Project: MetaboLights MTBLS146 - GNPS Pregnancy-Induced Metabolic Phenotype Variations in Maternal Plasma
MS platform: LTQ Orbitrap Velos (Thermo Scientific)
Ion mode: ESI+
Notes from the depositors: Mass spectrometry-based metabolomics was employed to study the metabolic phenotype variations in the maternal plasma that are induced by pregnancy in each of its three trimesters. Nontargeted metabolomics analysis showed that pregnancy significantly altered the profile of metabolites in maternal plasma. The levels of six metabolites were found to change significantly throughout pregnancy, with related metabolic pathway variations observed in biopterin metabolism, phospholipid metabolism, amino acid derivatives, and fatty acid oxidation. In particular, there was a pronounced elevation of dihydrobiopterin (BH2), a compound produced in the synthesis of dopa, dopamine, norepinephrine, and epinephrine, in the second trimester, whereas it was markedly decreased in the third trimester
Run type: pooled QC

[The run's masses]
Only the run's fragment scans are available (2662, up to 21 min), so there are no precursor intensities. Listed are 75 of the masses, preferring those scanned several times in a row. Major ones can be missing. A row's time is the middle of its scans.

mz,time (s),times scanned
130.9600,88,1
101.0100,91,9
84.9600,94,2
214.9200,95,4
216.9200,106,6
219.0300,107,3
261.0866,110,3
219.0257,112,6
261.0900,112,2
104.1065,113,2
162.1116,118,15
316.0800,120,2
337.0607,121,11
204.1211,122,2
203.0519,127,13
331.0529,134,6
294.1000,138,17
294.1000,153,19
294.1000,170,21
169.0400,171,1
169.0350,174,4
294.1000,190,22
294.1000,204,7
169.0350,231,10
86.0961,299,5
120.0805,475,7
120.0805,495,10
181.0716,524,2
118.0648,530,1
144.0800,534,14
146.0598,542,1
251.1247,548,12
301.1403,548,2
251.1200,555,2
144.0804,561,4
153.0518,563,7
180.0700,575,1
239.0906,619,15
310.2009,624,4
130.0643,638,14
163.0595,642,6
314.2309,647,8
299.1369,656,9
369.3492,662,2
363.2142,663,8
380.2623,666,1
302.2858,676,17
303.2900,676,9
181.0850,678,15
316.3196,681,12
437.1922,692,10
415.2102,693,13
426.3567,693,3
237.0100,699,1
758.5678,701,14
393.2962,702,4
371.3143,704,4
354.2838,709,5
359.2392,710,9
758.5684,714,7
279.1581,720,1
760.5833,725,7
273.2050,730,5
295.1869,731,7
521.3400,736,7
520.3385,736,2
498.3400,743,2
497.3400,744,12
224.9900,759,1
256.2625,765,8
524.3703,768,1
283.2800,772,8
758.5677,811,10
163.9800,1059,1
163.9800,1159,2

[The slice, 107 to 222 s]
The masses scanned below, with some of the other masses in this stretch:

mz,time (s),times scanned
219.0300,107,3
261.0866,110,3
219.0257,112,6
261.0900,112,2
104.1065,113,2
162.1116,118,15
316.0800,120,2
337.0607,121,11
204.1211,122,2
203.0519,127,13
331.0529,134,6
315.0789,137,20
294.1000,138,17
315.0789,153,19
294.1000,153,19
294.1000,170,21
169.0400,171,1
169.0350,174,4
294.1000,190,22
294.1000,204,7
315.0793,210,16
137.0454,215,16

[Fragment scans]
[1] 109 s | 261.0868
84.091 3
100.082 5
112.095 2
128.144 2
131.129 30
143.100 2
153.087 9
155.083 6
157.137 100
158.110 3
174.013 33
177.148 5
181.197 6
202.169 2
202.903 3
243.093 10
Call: The ion is C8H18N2NaO4S+. A better scan would help confirm this. Some main peaks are unassigned, so the spectrum may be mixed.

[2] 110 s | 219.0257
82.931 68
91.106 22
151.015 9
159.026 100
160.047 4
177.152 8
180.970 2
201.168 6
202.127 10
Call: Likely inorganic or metal-containing ion. A better scan would help confirm this.

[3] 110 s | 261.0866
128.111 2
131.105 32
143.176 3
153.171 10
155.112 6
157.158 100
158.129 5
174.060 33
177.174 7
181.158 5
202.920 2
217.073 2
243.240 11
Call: The ion is C8H18N2NaO4S+. A better scan would help confirm this. Some main peaks are unassigned, so the spectrum may be mixed.

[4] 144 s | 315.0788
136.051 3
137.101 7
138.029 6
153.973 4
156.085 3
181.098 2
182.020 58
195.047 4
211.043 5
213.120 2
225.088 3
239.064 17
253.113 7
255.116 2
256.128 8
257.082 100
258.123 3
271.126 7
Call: The ion is C10H16N2NaO8+. A better scan would help confirm this. Some main peaks are unassigned, so the spectrum may be mixed.

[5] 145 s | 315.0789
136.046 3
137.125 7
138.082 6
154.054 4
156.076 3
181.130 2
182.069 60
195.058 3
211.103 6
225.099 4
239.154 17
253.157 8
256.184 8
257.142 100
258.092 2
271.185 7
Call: Best ion formula, uncertain: C10H16N2NaO8+. A better scan would help confirm this. Some main peaks are unassigned, so the spectrum may be mixed.

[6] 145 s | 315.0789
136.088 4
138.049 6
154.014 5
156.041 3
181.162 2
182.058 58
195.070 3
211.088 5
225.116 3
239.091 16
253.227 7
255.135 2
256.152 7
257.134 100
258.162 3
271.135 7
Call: Best ion formula, uncertain: C10H16N2NaO8+. A better scan would help confirm this. Some main peaks are unassigned, so the spectrum may be mixed.

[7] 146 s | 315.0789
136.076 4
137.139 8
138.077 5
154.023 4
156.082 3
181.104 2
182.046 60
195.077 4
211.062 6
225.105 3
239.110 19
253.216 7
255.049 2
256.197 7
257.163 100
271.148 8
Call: Best ion formula, uncertain: C10H16N2NaO8+. A better scan would help confirm this. Some main peaks are unassigned, so the spectrum may be mixed.

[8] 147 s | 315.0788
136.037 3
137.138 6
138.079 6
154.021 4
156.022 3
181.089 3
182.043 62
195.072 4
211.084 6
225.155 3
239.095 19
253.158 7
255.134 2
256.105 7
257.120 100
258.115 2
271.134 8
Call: Best ion formula, uncertain: C10H16N2NaO8+. A better scan would help confirm this. Some main peaks are unassigned, so the spectrum may be mixed.

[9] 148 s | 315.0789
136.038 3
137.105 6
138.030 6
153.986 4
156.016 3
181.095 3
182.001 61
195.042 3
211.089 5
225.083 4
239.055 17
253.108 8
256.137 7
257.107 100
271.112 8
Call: Best ion formula, uncertain: C10H16N2NaO8+. A better scan would help confirm this. Some main peaks are unassigned, so the spectrum may be mixed.

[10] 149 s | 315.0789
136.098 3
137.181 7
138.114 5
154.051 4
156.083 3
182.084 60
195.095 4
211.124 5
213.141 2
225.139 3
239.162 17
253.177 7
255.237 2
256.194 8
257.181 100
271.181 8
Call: Best ion formula, uncertain: C10H16N2NaO8+. A better scan would help confirm this. Some main peaks are unassigned, so the spectrum may be mixed.

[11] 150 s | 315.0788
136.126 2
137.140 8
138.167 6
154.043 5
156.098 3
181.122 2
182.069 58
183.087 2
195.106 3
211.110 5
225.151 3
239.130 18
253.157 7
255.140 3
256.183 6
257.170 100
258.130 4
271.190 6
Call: Best ion formula, uncertain: C10H16N2NaO8+. A better scan would help confirm this. Some main peaks are unassigned, so the spectrum may be mixed.

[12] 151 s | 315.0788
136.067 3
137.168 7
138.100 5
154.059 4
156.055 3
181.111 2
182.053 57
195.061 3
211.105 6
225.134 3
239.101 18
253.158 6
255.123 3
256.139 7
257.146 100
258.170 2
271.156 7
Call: Best ion formula, uncertain: C10H16N2NaO8+. A better scan would help confirm this. Some main peaks are unassigned, so the spectrum may be mixed.

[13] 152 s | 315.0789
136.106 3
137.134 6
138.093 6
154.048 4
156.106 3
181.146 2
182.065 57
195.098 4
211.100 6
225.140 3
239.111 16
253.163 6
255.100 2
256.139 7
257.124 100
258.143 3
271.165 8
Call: Best ion formula, uncertain: C10H16N2NaO8+. A better scan would help confirm this. Some main peaks are unassigned, so the spectrum may be mixed.

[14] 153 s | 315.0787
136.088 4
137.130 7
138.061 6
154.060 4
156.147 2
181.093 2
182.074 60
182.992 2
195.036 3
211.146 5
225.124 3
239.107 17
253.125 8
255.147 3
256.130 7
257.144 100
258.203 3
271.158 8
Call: Best ion formula, uncertain: C10H16N2NaO8+. A better scan would help confirm this. Some main peaks are unassigned, so the spectrum may be mixed.

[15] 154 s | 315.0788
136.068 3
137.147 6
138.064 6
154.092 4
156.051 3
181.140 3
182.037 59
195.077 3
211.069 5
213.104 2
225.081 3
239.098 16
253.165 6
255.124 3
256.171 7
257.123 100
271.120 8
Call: Best ion formula, uncertain: C10H16N2NaO8+. A better scan would help confirm this. Some main peaks are unassigned, so the spectrum may be mixed.

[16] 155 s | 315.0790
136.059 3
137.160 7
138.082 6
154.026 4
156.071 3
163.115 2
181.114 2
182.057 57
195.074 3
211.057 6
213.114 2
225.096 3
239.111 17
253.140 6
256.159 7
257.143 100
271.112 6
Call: Best ion formula, uncertain: C10H16N2NaO8+. A better scan would help confirm this. Some main peaks are unassigned, so the spectrum may be mixed.

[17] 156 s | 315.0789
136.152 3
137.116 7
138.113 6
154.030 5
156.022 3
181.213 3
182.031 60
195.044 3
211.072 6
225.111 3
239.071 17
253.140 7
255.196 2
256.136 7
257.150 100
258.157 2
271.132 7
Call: Best ion formula, uncertain: C10H16N2NaO8+. A better scan would help confirm this. Some main peaks are unassigned, so the spectrum may be mixed.

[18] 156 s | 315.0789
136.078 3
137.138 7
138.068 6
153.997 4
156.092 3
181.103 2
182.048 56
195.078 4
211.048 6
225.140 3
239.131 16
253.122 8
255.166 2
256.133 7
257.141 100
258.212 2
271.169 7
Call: Best ion formula, uncertain: C10H16N2NaO8+. A better scan would help confirm this. Some main peaks are unassigned, so the spectrum may be mixed.

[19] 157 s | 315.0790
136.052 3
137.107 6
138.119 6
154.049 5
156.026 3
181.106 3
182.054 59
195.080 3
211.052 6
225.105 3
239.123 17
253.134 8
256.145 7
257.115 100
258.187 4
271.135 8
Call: Best ion formula, uncertain: C10H16N2NaO8+. A better scan would help confirm this. Some main peaks are unassigned, so the spectrum may be mixed.

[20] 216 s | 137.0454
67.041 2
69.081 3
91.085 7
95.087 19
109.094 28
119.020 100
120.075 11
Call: Best ion formula, uncertain: C5H5N4O+. A better scan would help confirm this. Some main peaks are unassigned, so the spectrum may be mixed.

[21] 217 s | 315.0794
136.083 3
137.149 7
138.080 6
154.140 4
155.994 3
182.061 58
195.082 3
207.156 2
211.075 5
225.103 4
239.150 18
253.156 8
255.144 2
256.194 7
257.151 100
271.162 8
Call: Best ion formula, uncertain: C10H16N2NaO8+. A better scan would help confirm this. Some main peaks are unassigned, so the spectrum may be mixed.

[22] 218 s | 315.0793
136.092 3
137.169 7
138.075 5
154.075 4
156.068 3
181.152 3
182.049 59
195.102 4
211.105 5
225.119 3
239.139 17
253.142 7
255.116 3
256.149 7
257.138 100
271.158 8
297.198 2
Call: Best ion formula, uncertain: C10H16N2NaO8+. A better scan would help confirm this. Some main peaks are unassigned, so the spectrum may be mixed.

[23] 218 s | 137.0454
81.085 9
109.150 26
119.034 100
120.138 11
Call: Best ion formula, uncertain: C4H9O5+. A better scan would help confirm this.
Structure candidates for C4H8O5 [M+H]+, most likely first: 18% Threonic acid, O=C(O)C(O)C(O)CO; 82% something else

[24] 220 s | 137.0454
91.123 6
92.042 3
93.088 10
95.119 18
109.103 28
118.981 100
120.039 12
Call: Best ion formula, uncertain: C5H5N4O+. A better scan would help confirm this. Some main peaks are unassigned, so the spectrum may be mixed.

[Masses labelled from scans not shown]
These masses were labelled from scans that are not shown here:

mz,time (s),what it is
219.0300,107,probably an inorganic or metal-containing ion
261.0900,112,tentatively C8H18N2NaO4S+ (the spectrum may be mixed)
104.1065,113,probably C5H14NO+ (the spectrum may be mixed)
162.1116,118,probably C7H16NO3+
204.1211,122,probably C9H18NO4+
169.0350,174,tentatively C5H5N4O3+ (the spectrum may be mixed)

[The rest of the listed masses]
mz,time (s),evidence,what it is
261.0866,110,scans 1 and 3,probably C8H18N2NaO4S+ (the spectrum may be mixed)
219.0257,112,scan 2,probably an inorganic or metal-containing ion
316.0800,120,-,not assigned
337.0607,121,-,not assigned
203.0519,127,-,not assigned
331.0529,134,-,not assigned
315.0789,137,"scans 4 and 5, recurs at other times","probably C10H16N2NaO8+ (the spectrum may be mixed) (perhaps background, or a peak's tail)"
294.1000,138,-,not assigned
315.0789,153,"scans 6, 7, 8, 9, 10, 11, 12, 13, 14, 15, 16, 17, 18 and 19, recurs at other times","tentatively C10H16N2NaO8+ (the spectrum may be mixed) (perhaps background, or a peak's tail)"
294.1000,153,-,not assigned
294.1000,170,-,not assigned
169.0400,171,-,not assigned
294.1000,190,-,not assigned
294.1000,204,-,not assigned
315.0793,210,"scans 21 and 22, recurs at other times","tentatively C10H16N2NaO8+ (the spectrum may be mixed) (perhaps background, or a peak's tail)"
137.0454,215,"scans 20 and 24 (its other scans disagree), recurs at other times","tentatively C5H5N4O+ (the spectrum may be mixed) (perhaps background, or a peak's tail)"